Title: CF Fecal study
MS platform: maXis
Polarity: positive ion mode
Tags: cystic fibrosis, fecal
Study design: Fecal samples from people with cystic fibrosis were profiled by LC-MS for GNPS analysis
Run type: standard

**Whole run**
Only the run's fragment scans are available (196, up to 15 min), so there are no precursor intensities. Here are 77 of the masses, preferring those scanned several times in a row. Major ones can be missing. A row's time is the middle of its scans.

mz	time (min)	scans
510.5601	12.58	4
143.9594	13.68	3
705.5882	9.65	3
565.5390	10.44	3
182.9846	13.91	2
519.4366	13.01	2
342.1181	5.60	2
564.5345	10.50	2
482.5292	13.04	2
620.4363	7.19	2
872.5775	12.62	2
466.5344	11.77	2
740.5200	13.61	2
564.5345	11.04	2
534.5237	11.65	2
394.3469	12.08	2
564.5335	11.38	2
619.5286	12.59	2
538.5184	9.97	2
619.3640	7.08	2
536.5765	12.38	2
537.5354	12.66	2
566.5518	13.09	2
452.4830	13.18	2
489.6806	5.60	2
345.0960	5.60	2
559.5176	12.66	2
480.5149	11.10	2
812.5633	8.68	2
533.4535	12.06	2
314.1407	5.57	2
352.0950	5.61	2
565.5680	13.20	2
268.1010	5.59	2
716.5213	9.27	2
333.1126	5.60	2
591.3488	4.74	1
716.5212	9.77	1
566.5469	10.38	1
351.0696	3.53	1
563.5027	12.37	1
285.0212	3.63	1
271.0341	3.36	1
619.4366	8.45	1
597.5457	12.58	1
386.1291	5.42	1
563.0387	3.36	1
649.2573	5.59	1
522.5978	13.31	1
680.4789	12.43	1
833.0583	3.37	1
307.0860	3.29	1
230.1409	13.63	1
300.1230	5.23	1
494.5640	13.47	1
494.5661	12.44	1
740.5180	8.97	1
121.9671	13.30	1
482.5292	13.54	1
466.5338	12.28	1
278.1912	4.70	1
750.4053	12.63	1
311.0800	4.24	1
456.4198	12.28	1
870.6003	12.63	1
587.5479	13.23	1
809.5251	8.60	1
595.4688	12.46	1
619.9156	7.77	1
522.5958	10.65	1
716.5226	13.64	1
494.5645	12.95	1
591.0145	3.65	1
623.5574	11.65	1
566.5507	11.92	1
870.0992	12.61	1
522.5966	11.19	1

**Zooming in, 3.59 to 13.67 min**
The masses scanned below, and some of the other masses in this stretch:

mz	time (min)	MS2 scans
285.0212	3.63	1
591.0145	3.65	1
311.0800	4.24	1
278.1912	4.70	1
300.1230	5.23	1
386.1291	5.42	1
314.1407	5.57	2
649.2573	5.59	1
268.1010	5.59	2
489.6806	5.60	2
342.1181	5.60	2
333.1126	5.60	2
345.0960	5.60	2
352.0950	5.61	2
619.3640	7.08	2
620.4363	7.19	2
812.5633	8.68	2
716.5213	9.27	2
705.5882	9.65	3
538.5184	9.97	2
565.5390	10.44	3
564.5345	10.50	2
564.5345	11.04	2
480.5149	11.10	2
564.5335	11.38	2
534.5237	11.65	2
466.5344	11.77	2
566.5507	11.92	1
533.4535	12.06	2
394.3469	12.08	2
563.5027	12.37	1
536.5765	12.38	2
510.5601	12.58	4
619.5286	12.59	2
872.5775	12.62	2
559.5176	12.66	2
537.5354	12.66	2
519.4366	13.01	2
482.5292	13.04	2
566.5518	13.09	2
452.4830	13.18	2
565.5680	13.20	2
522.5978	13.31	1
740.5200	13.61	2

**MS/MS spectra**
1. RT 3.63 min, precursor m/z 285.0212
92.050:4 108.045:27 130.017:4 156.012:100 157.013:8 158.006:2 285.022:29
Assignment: [M+H]+ of C10H9ClN4O2S: Sulfachloropyridazine, Nc1ccc(S(=O)(=O)Nc2ccc(Cl)nn2)cc1. Likely class: Benzene and substituted derivatives.
Chance of each structure for C10H9ClN4O2S [M+H]+:
  Sulfachloropyridazine, Nc1ccc(S(=O)(=O)Nc2ccc(Cl)nn2)cc1 (91%)
  Sulfaclozine, Nc1ccc(S(=O)(=O)Nc2cncc(Cl)n2)cc1 (4%)
  not listed (5%)

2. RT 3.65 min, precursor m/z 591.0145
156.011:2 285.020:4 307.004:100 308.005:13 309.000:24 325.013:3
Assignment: Elutes with scan 1, and together they fit one molecule, C10H9ClN4O2S, as [M+H]+ there and [2M+Na]+ here. The ion is then C20H18Cl2N8NaO4S2+.

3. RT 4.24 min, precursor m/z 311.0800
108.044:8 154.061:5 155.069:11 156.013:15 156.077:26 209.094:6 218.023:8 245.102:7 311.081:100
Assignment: [M+H]+, C12H14N4O4S, COc1cc(NS(=O)(=O)c2ccc(N)cc2)nc(OC)n1, Sulfadimethoxine [level 2] The spectrum does not separate it from Sulfadoxine (COc1ncnc(NS(=O)(=O)c2ccc(N)cc2)c1OC). (Benzenoids / Benzene and substituted derivatives)

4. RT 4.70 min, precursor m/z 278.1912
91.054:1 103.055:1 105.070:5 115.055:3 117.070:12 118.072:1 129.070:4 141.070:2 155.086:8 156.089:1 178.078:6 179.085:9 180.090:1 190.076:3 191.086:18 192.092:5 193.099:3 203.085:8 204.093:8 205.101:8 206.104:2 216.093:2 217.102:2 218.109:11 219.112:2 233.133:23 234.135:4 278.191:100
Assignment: Assigned product ions: 233.133 C18H17+, 191.086 C15H11+, 117.070 C9H9+. Composition C20H24N+; not identified further. Likely class: Dibenzocycloheptenes.

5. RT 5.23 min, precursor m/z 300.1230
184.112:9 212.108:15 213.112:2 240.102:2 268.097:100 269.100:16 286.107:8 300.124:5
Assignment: C17H18NO4+; most likely C17H17NO4 as [M+H]+. No structure assigned. Likely class: Coumarins and derivatives.
Chance of each structure for C17H17NO4 [M+H]+:
  COC(=O)c1cc2cc3c4c(c2oc1=O)CCCN4CCC3 (in silico) (20%)
  not listed (80%)

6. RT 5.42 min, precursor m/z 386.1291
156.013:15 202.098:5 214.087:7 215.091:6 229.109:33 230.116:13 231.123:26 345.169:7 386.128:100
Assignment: C18H20N5O3S+; most likely C18H19N5O3S as [M+H]+. No structure assigned. Likely class: Benzene and substituted derivatives.
Chance of each structure for C18H19N5O3S [M+H]+:
  Nc1ccc(S(=O)(=O)Nc2nc3ccccc3nc2N2CCOCC2)cc1 (11%)
  not listed (89%)

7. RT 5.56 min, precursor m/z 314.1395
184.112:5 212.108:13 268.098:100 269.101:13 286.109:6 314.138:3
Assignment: [M+H]+ of C18H19NO4, probably Coumarin 314, CCOC(=O)c1cc2cc3c4c(c2oc1=O)CCCN4CCC3. Likely class: Coumarins and derivatives.
Chance of each structure for C18H19NO4 [M+H]+:
  Coumarin 314, CCOC(=O)c1cc2cc3c4c(c2oc1=O)CCCN4CCC3 (90%)
  not listed (10%)

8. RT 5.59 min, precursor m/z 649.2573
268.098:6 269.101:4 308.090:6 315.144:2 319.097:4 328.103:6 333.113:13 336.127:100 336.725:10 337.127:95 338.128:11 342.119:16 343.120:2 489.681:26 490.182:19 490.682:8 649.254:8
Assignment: Appears at about the same time as scan 7, and the two masses fit one molecule, C18H19NO4, as [M+H]+ there and [2M+Na]+ here. That would make the ion C36H38N2NaO8+.

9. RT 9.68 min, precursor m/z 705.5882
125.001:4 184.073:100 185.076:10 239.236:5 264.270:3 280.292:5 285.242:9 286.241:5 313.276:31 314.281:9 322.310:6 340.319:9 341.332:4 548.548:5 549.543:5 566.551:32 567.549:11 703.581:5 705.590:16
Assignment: [M+H]+ of SM 34:0;O2, C39H81N2O6P (rule-based lipid annotation).

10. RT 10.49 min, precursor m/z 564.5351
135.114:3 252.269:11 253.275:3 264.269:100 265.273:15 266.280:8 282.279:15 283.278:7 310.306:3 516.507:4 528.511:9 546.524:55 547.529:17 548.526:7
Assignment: Fragment formulas: 546.524 C36H68NO2+, 528.511 C36H66NO+, 282.279 C18H36NO+, 264.269 C18H34N+, 252.269 C17H34N+. Level 3: Cer 18:1;O2/18:1 | C36H69NO3 | [M+H]+.

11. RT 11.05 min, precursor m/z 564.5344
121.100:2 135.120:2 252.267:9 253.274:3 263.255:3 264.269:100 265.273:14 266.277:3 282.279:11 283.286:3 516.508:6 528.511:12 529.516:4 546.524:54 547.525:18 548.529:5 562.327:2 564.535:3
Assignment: Assigned ions: 546.524 C36H68NO2+, 528.511 C36H66NO+, 282.279 C18H36NO+, 264.269 C18H34N+, 252.267 C17H34N+. Level 3: Cer 18:1;O2/18:1 | C36H69NO3 | [M+H]+. Double-bond positions are not determined.

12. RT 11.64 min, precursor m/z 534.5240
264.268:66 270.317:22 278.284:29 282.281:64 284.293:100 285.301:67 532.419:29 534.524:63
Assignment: Best ion formula, uncertain: C35H68NO2+.

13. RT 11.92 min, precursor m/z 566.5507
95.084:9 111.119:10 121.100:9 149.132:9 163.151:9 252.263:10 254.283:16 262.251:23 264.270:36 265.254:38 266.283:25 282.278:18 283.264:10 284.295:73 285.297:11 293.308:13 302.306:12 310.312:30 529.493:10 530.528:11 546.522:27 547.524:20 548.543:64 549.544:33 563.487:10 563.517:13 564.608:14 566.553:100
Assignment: ceramide; Cer 36:1;O2; C36H71NO3; [M+H]+.

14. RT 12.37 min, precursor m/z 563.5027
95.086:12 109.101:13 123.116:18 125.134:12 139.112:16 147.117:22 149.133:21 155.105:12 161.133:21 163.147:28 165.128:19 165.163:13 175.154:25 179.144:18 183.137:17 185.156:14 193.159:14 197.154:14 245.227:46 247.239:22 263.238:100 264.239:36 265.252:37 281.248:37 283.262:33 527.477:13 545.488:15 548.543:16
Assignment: Composition C36H67O4+; not identified further. Likely class: Fatty Acyls.

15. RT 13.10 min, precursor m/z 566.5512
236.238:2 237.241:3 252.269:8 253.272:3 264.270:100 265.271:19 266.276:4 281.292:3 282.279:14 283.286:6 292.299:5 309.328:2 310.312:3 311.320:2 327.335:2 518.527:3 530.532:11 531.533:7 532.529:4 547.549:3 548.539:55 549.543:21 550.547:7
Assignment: Lipid: Cer 18:1;O2/18:0 (C36H71NO3, [M+H]+).

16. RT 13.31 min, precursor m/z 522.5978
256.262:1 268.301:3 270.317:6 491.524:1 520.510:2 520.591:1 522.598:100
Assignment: Composition C36H76N+; not identified further.

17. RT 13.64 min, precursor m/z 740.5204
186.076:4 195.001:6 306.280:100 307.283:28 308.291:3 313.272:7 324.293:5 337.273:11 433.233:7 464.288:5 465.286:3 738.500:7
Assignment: Assigned product ions: 337.273 C21H37O3+, 306.280 C20H36NO+. [M+H]+ of C41H74NO8P: LNAPE 18:2/N-18:2, CCCCCC=CCC=CCCCCCCCC(=O)NCCOP(=O)(O)OCC(O)COC(=O)CCCCCCCC=CCC=CCCCCC, or an isomer much like it. Likely class: Glycerophospholipids.
Chance of each structure for C41H74NO8P [M+H]+:
  LNAPE 18:2/N-18:2, CCCCCC=CCC=CCCCCCCCC(=O)NCCOP(=O)(O)OCC(O)COC(=O)CCCCCCCC=CCC=CCCCCC (36%)
  not listed (64%)

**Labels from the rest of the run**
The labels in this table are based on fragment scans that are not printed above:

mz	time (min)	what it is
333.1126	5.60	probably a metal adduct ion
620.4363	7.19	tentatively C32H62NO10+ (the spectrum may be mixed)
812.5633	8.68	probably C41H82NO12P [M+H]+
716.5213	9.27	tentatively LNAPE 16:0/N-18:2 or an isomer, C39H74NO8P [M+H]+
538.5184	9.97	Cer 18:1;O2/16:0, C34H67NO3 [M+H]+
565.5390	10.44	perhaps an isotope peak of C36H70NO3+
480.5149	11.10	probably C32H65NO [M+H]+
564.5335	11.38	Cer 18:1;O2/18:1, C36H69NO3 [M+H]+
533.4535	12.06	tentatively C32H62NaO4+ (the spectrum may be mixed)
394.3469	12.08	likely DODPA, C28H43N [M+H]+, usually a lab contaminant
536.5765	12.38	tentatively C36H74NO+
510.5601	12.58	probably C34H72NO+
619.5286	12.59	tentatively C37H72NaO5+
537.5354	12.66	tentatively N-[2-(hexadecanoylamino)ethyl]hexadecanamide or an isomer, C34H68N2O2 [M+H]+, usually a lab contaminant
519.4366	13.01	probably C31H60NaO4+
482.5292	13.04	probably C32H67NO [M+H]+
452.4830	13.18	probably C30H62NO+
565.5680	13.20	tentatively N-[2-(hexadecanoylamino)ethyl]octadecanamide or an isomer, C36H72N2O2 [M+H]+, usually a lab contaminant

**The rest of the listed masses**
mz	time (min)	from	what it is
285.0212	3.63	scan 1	Sulfachloropyridazine, C10H9ClN4O2S [M+H]+, often an added standard
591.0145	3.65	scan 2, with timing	probably [2M+Na]+ of the molecule that gives 285.0212 (Sulfachloropyridazine), often an added standard
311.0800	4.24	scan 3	putatively Sulfadimethoxine or an isomer, C12H14N4O4S [M+H]+, often an added standard
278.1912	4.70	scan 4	C20H24N+
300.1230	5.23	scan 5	probably C17H17NO4 [M+H]+
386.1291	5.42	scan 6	probably C18H19N5O3S [M+H]+
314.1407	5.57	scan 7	likely Coumarin 314, C18H19NO4 [M+H]+, usually a lab contaminant
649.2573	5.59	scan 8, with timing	probably [2M+Na]+ of the molecule that gives 314.1407 (likely Coumarin 314), usually a lab contaminant
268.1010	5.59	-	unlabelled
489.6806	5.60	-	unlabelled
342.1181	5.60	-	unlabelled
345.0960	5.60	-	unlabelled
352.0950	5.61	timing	probably [M+K]+ of the molecule that gives 314.1407 (likely Coumarin 314), usually a lab contaminant
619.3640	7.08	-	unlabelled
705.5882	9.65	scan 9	SM 34:0;O2, C39H81N2O6P [M+H]+
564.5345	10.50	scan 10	Cer 18:1;O2/18:1, C36H69NO3 [M+H]+
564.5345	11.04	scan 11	Cer 18:1;O2/18:1, C36H69NO3 [M+H]+
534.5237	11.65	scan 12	tentatively C35H68NO2+
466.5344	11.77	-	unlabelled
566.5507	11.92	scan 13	Cer 36:1;O2, C36H71NO3 [M+H]+
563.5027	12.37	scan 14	C36H67O4+
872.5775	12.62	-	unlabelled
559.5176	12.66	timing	probably [M+Na]+ of the molecule that gives 537.5354 (tentatively N-[2-(hexadecanoylamino)ethyl]hexadecanamide or an isomer), usually a lab contaminant
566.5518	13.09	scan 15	Cer 18:1;O2/18:0, C36H71NO3 [M+H]+
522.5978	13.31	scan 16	C36H76N+
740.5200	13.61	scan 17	LNAPE 18:2/N-18:2 or an isomer, C41H74NO8P [M+H]+

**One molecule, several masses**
- At 3.63 min, 2 masses probably come from one molecule, Sulfachloropyridazine (C10H9ClN4O2S), often an added standard: 285.0212 [M+H]+ and 591.0145 [2M+Na]+.
- At 5.57 min, 3 masses probably come from one molecule, likely Coumarin 314 (C18H19NO4), usually a lab contaminant: 314.1407 [M+H]+, 352.0950 [M+K]+ and 649.2573 [2M+Na]+.
- At 12.66 min, 2 masses probably come from one molecule, tentatively N-[2-(hexadecanoylamino)ethyl]hexadecanamide or an isomer (C34H68N2O2), usually a lab contaminant: 537.5354 [M+H]+ and 559.5176 [M+Na]+.